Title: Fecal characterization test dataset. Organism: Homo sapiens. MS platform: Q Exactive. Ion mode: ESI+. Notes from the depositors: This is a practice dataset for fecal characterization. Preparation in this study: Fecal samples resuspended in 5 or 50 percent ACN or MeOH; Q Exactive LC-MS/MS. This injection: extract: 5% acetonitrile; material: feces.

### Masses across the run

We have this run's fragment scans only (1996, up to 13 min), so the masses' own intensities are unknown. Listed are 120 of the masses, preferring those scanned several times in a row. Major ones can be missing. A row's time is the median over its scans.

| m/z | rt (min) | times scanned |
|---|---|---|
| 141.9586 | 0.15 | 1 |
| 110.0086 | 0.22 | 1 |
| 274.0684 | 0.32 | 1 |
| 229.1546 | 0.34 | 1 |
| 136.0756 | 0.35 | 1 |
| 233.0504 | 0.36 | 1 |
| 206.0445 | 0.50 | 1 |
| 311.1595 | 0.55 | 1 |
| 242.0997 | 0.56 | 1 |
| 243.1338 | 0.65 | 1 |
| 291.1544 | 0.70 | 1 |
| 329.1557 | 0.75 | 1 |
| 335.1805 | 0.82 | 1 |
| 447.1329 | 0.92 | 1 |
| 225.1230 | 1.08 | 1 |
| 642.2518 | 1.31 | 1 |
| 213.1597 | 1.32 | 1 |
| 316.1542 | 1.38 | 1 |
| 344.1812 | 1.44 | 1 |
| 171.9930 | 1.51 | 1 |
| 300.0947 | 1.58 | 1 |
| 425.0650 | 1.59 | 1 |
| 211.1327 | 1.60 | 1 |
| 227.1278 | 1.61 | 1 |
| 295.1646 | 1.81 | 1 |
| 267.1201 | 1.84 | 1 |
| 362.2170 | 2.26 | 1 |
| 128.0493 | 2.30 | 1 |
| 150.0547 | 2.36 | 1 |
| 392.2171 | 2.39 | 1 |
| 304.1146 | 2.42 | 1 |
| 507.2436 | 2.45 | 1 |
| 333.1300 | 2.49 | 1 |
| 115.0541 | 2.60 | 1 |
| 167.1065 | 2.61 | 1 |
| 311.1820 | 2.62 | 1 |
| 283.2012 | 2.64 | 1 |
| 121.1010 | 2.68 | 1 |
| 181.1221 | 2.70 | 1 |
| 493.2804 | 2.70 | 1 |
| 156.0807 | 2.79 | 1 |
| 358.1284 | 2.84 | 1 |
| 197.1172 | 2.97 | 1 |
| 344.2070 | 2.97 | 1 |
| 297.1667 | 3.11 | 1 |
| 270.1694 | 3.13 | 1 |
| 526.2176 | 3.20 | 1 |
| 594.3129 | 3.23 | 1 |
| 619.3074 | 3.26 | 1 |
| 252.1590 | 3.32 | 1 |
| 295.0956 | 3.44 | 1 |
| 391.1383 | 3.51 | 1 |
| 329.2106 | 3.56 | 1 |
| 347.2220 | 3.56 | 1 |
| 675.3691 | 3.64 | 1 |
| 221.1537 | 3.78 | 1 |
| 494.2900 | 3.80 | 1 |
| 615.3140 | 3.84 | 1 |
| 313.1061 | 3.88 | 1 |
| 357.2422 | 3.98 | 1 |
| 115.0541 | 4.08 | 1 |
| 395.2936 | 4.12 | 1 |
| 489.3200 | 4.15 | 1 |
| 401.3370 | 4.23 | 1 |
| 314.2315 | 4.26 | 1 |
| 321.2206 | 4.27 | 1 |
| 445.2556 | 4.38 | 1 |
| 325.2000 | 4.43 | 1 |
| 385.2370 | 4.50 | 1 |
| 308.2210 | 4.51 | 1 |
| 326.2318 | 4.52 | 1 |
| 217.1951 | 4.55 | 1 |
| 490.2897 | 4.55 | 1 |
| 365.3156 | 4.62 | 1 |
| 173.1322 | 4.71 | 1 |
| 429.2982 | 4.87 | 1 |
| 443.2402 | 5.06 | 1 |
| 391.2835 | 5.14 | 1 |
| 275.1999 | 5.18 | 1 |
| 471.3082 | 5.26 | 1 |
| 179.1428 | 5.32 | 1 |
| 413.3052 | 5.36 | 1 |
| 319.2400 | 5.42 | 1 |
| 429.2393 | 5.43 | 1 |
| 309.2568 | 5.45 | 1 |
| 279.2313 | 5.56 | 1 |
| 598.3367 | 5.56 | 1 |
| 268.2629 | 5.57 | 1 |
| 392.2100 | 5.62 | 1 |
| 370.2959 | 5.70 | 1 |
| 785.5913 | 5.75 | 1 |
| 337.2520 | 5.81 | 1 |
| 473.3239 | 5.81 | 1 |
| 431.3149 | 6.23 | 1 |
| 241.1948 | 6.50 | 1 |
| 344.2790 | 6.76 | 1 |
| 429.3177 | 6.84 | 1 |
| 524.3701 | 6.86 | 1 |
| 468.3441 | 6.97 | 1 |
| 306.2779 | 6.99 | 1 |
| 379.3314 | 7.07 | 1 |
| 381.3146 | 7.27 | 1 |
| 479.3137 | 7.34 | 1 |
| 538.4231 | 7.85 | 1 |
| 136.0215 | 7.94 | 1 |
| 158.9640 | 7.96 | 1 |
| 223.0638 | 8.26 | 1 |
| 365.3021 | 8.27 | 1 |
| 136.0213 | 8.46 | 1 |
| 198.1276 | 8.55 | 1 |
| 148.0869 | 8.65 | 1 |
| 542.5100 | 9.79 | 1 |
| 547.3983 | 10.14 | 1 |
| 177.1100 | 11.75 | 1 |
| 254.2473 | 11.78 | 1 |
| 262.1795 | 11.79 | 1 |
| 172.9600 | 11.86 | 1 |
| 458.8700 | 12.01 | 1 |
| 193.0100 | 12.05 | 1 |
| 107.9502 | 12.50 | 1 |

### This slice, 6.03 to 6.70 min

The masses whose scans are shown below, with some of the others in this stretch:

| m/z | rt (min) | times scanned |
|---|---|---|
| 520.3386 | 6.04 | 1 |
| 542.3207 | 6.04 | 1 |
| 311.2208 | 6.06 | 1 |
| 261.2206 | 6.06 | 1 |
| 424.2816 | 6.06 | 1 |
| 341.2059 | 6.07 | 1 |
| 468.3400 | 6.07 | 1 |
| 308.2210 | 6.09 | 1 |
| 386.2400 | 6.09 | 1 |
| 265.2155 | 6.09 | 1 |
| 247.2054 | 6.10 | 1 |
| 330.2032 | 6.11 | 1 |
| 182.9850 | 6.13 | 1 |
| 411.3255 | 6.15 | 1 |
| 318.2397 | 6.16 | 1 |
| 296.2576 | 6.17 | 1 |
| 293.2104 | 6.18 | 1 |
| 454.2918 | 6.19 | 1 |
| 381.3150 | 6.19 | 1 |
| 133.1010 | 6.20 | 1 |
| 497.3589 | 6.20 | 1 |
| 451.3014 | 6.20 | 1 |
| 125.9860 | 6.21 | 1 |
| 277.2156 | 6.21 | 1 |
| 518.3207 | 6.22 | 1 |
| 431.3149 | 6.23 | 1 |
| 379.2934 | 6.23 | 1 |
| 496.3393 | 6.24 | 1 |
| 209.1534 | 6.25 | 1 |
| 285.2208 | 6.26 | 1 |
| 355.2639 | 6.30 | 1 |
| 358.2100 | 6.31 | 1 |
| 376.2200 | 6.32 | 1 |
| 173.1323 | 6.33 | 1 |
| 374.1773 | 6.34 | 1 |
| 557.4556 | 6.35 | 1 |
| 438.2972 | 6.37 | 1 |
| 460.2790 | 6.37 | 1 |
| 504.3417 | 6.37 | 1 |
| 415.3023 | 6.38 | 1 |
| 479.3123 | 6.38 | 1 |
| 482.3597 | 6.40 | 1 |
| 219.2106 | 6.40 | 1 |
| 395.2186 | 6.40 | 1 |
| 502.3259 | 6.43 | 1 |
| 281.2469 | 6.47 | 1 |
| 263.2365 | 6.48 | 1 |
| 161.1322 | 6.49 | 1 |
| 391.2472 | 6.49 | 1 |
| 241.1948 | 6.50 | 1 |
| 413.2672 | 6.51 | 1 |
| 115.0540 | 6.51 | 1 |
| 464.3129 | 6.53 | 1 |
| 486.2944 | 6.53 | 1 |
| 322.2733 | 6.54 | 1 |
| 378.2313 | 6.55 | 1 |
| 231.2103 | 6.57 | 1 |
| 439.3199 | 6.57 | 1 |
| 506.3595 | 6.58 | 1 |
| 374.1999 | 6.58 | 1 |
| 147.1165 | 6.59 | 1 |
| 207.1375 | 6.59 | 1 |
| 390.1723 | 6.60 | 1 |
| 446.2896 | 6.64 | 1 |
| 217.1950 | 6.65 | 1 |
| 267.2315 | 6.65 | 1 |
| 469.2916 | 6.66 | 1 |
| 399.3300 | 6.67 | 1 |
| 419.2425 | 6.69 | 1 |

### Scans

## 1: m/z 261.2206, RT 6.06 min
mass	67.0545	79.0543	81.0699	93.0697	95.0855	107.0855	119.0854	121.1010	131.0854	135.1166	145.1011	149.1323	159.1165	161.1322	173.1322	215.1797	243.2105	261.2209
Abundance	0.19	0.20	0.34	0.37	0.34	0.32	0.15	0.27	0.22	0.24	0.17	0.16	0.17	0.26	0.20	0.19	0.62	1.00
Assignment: A weak lead: FA 18:3, C18H30O2, [M+H-H2O]+.
Peak formulas, by exact mass:
- 67.0545 C5H7+ (C13H22O lost)
- 79.0543 C6H7+ (C12H22O lost)
- 81.0699 C6H9+ (C12H20O lost)
- 93.0697 C7H9+ (C11H20O lost)
- 95.0855 C7H11+ (C11H18O lost)
- 107.0855 C8H11+ (C10H18O lost)
- 119.0854 C9H11+ (C9H18O lost)
- 121.1010 C9H13+ (C9H16O lost)
- 131.0854 C10H11+ (C8H18O lost)
- 135.1166 C10H15+ (C8H14O lost)
- 145.1011 C11H13+ (C7H16O lost)
- 149.1323 C11H17+ (C7H12O lost)
- 159.1165 C12H15+ (C6H14O lost)
- 161.1322 C12H17+ (C6H12O lost)
- 173.1322 C13H17+ (C5H12O lost)
- 215.1797 C16H23+ (C2H6O lost)
- 243.2105 C18H27+ (H2O lost)
- 261.2209 precursor

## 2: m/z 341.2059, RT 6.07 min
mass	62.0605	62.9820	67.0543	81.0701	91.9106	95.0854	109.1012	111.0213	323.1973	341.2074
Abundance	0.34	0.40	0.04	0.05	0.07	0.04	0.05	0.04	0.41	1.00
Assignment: Tentative composition C17H29N2O5+. The call may need more than this one scan.
Peak formulas, by exact mass:
- 62.0605 C2H8NO+
- 67.0543 C5H7+
- 81.0701 C6H9+
- 95.0854 C7H11+
- 109.1012 C8H13+
- 323.1973 C17H27N2O4+ (H2O lost)
- 341.2074 precursor

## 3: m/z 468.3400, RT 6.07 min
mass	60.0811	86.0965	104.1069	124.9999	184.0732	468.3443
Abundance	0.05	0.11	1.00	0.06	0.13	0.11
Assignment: Small ions: 104.1069 C5H14NO+, 86.0965 C5H12N+, 60.0811 C3H10N+. Often a marker: 104.1069 (choline); isomers are possible.

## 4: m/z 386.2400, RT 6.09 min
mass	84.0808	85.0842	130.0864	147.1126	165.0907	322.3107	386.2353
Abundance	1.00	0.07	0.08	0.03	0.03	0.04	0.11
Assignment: Small ions: 130.0864 C6H12NO2+, 84.0808 C5H10N+. Often a marker: 84.0808 (lysine or pipecolate immonium); isomers are possible.

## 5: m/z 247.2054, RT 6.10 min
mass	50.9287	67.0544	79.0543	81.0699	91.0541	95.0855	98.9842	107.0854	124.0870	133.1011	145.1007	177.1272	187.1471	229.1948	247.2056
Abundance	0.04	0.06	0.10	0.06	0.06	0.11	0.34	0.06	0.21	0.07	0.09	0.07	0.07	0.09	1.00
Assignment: Tentative composition C17H27O+.
Candidates for C17H26O [M+H]+, with the chance of each:
- C1=C2C3CCCCC3OC3(CCCC3)C2CCC1 (0.07)
- O=C1CCC2CCC3C4CCCCC4CCC3C12 (0.04)
- not listed (0.89)
Peak formulas, by exact mass:
- 67.0544 C5H7+ (C12H20O lost)
- 79.0543 C6H7+ (C11H20O lost)
- 81.0699 C6H9+ (C11H18O lost)
- 91.0541 C7H7+ (C10H20O lost)
- 95.0855 C7H11+ (C10H16O lost)
- 107.0854 C8H11+ (C9H16O lost)
- 133.1011 C10H13+ (C7H14O lost)
- 145.1007 C11H13+ (C6H14O lost)
- 177.1272 C12H17O+ (C5H10 lost)
- 187.1471 C14H19+ (C3H8O lost)
- 229.1948 C17H25+ (H2O lost)
- 247.2056 precursor

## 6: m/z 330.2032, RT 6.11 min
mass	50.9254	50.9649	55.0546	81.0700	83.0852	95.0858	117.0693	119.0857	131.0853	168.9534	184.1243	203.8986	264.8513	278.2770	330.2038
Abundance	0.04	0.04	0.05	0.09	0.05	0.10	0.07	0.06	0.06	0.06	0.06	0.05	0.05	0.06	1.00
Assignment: Tentative composition C18H29NNaO3+.
Peak formulas, by exact mass:
- 55.0546 C4H7+
- 81.0700 C6H9+
- 83.0852 C6H11+
- 95.0858 C7H11+
- 117.0693 C9H9+
- 119.0857 C9H11+
- 131.0853 C10H11+ (C8H18NNaO3 lost)
- 330.2038 precursor

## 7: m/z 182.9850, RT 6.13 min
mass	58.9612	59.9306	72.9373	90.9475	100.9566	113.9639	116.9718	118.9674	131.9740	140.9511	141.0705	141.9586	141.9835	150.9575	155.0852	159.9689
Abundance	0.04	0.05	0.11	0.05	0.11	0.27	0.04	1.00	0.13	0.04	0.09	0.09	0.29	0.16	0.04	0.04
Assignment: Reads as inorganic or metal-containing ion.

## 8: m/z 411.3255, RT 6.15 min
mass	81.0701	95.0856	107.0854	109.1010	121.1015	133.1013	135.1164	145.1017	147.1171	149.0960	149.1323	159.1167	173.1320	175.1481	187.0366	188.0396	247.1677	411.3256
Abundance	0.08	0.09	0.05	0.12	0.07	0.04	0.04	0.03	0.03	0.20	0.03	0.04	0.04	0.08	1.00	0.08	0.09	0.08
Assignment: Ion formula C28H43O2+; adduct and structure open. A better scan would help confirm this. Much of the strong signal is not assigned to this ion.

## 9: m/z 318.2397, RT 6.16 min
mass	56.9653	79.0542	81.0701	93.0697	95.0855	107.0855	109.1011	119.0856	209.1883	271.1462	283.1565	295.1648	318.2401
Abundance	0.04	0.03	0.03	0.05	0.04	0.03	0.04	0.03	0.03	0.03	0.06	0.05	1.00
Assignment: Ion formula C18H33NNaO2+; adduct and structure open. This ion alone may not settle the call.
Peak formulas, by exact mass:
- 79.0542 C6H7+
- 81.0701 C6H9+
- 93.0697 C7H9+
- 95.0855 C7H11+
- 107.0855 C8H11+
- 109.1011 C8H13+
- 119.0856 C9H11+
- 209.1883 C12H26NaO+ (C6H7NO lost)
- 318.2401 precursor

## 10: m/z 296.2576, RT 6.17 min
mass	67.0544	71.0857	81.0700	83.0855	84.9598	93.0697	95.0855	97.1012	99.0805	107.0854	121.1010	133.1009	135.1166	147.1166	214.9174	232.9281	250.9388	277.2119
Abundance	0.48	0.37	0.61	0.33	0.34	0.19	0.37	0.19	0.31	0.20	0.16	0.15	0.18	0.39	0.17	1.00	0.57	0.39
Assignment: Ion formula C18H34NO2+; adduct and structure open.
Peak formulas, by exact mass:
- 67.0544 C5H7+
- 71.0857 C5H11+
- 81.0700 C6H9+
- 83.0855 C6H11+
- 93.0697 C7H9+
- 95.0855 C7H11+
- 97.1012 C7H13+ (C11H21NO2 lost)
- 99.0805 C6H11O+ (C12H23NO lost)
- 107.0854 C8H11+ (C10H23NO2 lost)
- 121.1010 C9H13+ (C9H21NO2 lost)
- 133.1009 C10H13+
- 135.1166 C10H15+ (C8H19NO2 lost)
- 147.1166 C11H15+

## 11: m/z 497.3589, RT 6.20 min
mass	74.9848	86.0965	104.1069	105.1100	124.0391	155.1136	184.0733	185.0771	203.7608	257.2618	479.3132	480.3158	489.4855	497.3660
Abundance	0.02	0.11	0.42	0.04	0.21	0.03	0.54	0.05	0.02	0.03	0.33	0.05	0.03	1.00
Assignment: Small ions: 124.0391 C6H6NO2+, 104.1069 C5H14NO+, 86.0965 C5H12N+. Often a marker: 104.1069 (choline); isomers are possible.

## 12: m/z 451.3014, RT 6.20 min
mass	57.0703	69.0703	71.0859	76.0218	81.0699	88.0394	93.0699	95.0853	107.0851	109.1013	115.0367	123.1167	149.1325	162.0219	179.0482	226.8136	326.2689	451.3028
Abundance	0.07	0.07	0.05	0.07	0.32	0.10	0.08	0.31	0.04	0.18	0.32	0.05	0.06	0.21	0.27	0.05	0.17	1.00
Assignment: Small ions: 149.1325 C11H17+, 123.1167 C9H15+, 109.1013 C8H13+, 107.0851 C8H11+, 95.0853 C7H11+, 93.0699 C7H9+, 88.0394 C3H6NO2+, 81.0699 C6H9+, 71.0859 C5H11+, 69.0703 C5H9+, 57.0703 C4H9+.

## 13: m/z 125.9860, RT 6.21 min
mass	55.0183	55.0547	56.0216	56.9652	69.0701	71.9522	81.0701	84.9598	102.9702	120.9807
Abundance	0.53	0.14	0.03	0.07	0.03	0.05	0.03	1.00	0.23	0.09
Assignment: Reads as inorganic or metal-containing ion.

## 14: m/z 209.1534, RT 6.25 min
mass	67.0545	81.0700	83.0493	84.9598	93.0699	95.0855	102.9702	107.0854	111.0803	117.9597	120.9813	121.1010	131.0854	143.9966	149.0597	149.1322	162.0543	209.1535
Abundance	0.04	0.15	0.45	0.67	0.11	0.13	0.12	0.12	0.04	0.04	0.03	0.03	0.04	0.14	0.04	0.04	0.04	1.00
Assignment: Ion formula C13H21O2+; adduct and structure open.
Candidates for C13H20O2 [M+H]+, with the chance of each:
- CC(=O)C=CC12OC1(C)CCCC2(C)C (0.46)
- not listed (0.54)
Peak formulas, by exact mass:
- 67.0545 C5H7+ (C8H14O2 lost)
- 81.0700 C6H9+ (C7H12O2 lost)
- 83.0493 C5H7O+ (C8H14O lost)
- 93.0699 C7H9+ (C6H12O2 lost)
- 95.0855 C7H11+ (C6H10O2 lost)
- 107.0854 C8H11+ (C5H10O2 lost)
- 111.0803 C7H11O+ (C6H10O lost)
- 121.1010 C9H13+ (C4H8O2 lost)
- 131.0854 C10H11+
- 149.1322 C11H17+ (C2H4O2 lost)
- 209.1535 precursor

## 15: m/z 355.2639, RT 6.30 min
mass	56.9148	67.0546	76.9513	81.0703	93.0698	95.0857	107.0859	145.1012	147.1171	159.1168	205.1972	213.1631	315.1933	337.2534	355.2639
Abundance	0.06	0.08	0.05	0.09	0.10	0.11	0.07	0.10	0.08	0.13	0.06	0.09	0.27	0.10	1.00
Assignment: Ion C24H35O2+, likely [M+H-2H2O]+ of C24H38O4; structure open. A better scan would help confirm this.
Peak formulas, by exact mass:
- 67.0546 C5H7+
- 81.0703 C6H9+
- 93.0698 C7H9+
- 95.0857 C7H11+
- 107.0859 C8H11+
- 145.1012 C11H13+
- 147.1171 C11H15+
- 159.1168 C12H15+ (C12H20O2 lost)
- 213.1631 C16H21+ (C8H14O2 lost)
- 337.2534 C24H33O+ (H2O lost)
- 355.2639 precursor

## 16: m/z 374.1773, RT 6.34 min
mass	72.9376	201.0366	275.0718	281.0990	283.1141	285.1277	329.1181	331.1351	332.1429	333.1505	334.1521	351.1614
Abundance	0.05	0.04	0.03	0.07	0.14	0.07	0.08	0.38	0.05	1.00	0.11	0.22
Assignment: Reads as metal adduct ion.

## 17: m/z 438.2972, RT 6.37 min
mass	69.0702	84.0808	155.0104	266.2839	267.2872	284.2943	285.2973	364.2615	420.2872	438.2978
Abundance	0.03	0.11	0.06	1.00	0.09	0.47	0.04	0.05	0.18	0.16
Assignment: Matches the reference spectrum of LPE O-16:1: C21H44NO6P, ion [M+H]+. The chain is known only by its carbons and double bonds.
Peak formulas, by exact mass:
- 84.0808 C5H10N+
- 155.0104 C3H8O5P+
- 266.2839 C18H36N+ (C3H9O6P lost)
- 284.2943 C18H38NO+ (C3H7O5P lost)
- 364.2615 C18H39NO4P+ (C3H6O2 lost)
- 420.2872 C21H43NO5P+ (H2O lost)
- 438.2978 precursor

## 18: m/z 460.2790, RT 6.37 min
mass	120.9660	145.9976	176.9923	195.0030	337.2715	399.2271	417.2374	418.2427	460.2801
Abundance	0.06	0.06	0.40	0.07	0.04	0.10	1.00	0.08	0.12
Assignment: Appears at about the same time as scan 17, and together they fit one molecule, C21H44NO6P, as [M+H]+ there and [M+Na]+ here. A weak lead: LPE O-16:1, C21H44NO6P, [M+Na]+.
Peak formulas, by exact mass:
- 145.9976 C2H6NNaO3P+
- 176.9923 C3H7NaO5P+
- 195.0030 C3H9NaO6P+
- 337.2715 C19H38NaO3+ (C2H6NO3P lost)
- 399.2271 C19H37NaO5P+ (C2H7NO lost)
- 417.2374 C19H39NaO6P+ (C2H5N lost)
- 460.2801 precursor

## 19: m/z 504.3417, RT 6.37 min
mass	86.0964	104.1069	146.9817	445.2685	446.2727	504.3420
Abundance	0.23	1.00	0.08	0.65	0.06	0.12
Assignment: A weak lead: LPC O-16:0, C24H52NO6P, [M+Na]+.
Peak formulas, by exact mass:
- 86.0964 C5H12N+
- 104.1069 C5H14NO+
- 146.9817 C2H5NaO4P+
- 445.2685 C21H43NaO6P+ (C3H9N lost)
- 504.3420 precursor

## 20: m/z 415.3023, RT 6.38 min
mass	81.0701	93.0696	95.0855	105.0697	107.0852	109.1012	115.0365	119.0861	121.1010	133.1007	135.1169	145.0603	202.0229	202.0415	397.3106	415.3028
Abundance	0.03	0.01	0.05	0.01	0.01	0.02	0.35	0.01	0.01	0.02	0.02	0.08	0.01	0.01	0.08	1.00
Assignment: Small ions: 145.0603 C5H9N2O3+, 135.1169 C10H15+, 109.1012 C8H13+, 95.0855 C7H11+, 81.0701 C6H9+. Ranked ion formulas (unconfirmed): C19H39N6O4+, score 0.17.

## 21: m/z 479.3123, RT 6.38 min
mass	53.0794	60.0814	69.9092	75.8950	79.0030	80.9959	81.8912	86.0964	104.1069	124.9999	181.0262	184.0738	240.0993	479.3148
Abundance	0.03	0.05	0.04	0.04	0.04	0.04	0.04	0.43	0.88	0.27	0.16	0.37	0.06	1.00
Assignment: Small ions: 104.1069 C5H14NO+, 86.0964 C5H12N+, 60.0814 C3H10N+. Often a marker: 104.1069 (choline); isomers are possible.

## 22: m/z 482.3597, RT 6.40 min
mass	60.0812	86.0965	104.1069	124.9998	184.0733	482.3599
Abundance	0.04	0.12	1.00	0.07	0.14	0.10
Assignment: Elutes with scan 19, and the two masses fit one molecule, C24H52NO6P, as [M+Na]+ there and [M+H]+ here. C24H52NO6P, seen as [M+H]+: LPC O-16:0. Branching and the place of the chain on the backbone are not determined.
Peak formulas, by exact mass:
- 60.0812 C3H10N+
- 86.0965 C5H12N+
- 104.1069 C5H14NO+
- 124.9998 C2H6O4P+
- 184.0733 C5H15NO4P+
- 482.3599 precursor

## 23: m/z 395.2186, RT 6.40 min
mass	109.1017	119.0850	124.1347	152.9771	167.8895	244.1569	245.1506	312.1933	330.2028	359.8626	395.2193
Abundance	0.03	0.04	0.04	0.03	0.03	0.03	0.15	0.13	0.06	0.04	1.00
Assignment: Tentative composition C23H32NaO4+. A better scan would help confirm this.

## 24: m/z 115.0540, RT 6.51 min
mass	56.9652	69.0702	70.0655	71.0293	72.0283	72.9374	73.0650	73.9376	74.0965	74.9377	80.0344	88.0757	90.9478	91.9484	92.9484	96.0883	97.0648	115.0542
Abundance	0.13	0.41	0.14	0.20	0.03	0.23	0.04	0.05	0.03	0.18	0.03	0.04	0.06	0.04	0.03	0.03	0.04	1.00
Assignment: No annotation.

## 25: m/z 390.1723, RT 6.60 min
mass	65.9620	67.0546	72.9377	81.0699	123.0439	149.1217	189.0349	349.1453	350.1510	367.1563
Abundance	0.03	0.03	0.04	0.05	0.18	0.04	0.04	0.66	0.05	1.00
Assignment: Small ions: 123.0439 C7H7O2+, 81.0699 C6H9+.

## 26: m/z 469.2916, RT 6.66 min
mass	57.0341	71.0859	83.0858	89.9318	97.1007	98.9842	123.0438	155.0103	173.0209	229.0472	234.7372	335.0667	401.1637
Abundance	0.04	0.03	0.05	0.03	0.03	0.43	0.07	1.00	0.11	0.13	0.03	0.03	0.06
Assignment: Probably LPG O-16:1, C22H45O8P, as [M+H]+.
Peak formulas, by exact mass:
- 83.0858 C6H11+
- 98.9842 H4O4P+
- 123.0438 C7H7O2+
- 155.0103 C3H8O5P+
- 173.0209 C3H10O6P+
- 229.0472 C6H14O7P+

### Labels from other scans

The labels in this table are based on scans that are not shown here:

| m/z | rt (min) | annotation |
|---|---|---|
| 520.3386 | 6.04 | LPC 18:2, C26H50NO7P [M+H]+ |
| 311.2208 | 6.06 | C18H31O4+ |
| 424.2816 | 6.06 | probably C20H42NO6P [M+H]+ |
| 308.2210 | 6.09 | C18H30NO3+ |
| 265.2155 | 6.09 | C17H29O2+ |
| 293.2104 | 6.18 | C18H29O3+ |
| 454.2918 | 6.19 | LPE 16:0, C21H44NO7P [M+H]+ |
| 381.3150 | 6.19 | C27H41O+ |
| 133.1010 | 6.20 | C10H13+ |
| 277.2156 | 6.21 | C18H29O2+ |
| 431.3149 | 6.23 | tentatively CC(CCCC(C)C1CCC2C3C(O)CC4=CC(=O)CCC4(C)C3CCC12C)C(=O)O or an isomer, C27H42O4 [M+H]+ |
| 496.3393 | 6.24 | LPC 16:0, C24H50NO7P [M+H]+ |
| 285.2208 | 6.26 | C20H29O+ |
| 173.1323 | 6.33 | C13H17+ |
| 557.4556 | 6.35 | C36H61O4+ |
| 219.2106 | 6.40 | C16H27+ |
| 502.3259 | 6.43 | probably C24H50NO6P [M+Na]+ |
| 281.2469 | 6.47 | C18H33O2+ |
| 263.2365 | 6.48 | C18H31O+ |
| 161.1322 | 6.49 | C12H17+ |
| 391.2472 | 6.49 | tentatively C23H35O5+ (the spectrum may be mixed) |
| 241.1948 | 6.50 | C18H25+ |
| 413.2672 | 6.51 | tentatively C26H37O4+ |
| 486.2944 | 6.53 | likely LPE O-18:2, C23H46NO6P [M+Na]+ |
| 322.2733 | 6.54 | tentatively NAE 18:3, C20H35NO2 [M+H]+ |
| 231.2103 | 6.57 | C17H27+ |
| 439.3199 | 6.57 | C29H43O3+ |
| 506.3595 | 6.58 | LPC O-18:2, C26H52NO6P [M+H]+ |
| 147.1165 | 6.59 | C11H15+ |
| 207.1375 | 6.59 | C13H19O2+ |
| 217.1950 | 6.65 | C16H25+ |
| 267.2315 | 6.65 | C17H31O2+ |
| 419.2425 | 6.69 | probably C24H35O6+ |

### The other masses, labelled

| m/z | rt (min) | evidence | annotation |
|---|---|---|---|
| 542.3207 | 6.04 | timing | probably [M+Na]+ of the molecule that gives 520.3386 (LPC 18:2) |
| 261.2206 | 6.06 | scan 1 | tentatively FA 18:3, C18H30O2 [M+H-H2O]+ |
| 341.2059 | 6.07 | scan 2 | tentatively C17H29N2O5+ |
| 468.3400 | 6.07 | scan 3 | unassigned |
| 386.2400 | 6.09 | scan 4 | unassigned |
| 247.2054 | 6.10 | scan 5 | tentatively C17H27O+ |
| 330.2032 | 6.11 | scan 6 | tentatively C18H29NNaO3+ |
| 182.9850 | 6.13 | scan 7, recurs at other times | probably an inorganic or metal-containing ion (perhaps background, or a peak's tail) |
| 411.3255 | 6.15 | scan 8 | probably C28H43O2+ (the spectrum may be mixed) |
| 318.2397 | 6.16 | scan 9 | probably C18H33NNaO2+ |
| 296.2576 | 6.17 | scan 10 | C18H34NO2+ |
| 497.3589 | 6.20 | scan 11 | unassigned |
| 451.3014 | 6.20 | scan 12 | unassigned |
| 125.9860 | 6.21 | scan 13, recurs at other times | probably an inorganic or metal-containing ion (perhaps background, or a peak's tail) |
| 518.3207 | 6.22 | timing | probably [M+Na]+ of the molecule that gives 496.3393 (LPC 16:0) |
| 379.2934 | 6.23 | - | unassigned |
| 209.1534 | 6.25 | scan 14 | C13H21O2+ |
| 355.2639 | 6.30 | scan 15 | probably C24H38O4 [M+H-2H2O]+ |
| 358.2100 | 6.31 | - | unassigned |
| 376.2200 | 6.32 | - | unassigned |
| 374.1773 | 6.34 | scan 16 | probably a metal adduct ion |
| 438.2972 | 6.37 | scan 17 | putatively LPE O-16:1, C21H44NO6P [M+H]+ |
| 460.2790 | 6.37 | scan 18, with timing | probably [M+Na]+ of the molecule that gives 438.2972 (putatively LPE O-16:1) |
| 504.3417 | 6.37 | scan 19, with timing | probably [M+Na]+ of the molecule that gives 482.3597 (putatively LPC O-16:0) |
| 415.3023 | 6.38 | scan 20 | unassigned |
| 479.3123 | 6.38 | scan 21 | unassigned |
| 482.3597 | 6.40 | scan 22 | putatively LPC O-16:0, C24H52NO6P [M+H]+ |
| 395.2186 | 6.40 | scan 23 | tentatively C23H32NaO4+ |
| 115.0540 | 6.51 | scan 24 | unassigned |
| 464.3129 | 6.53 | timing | probably [M+H]+ of the molecule that gives 486.2944 (likely LPE O-18:2) |
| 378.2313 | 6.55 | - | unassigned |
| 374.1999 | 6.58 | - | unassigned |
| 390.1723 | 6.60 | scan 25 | unassigned |
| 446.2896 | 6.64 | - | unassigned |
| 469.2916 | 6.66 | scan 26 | likely LPG O-16:1, C22H45O8P [M+H]+ |
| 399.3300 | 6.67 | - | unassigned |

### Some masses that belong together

- At 6.04 min, 2 masses probably come from one molecule, LPC 18:2 (C26H50NO7P): 520.3386 [M+H]+ and 542.3207 [M+Na]+.
- At 6.24 min, 2 masses probably come from one molecule, LPC 16:0 (C24H50NO7P): 496.3393 [M+H]+ and 518.3207 [M+Na]+.
- At 6.37 min, 2 masses probably come from one molecule, putatively LPE O-16:1 (C21H44NO6P): 438.2972 [M+H]+ and 460.2790 [M+Na]+.
- At 6.40 min, 2 masses probably come from one molecule, putatively LPC O-16:0 (C24H52NO6P): 482.3597 [M+H]+ and 504.3417 [M+Na]+.
- At 6.53 min, 2 masses probably come from one molecule, likely LPE O-18:2 (C23H46NO6P): 486.2944 [M+Na]+ and 464.3129 [M+H]+.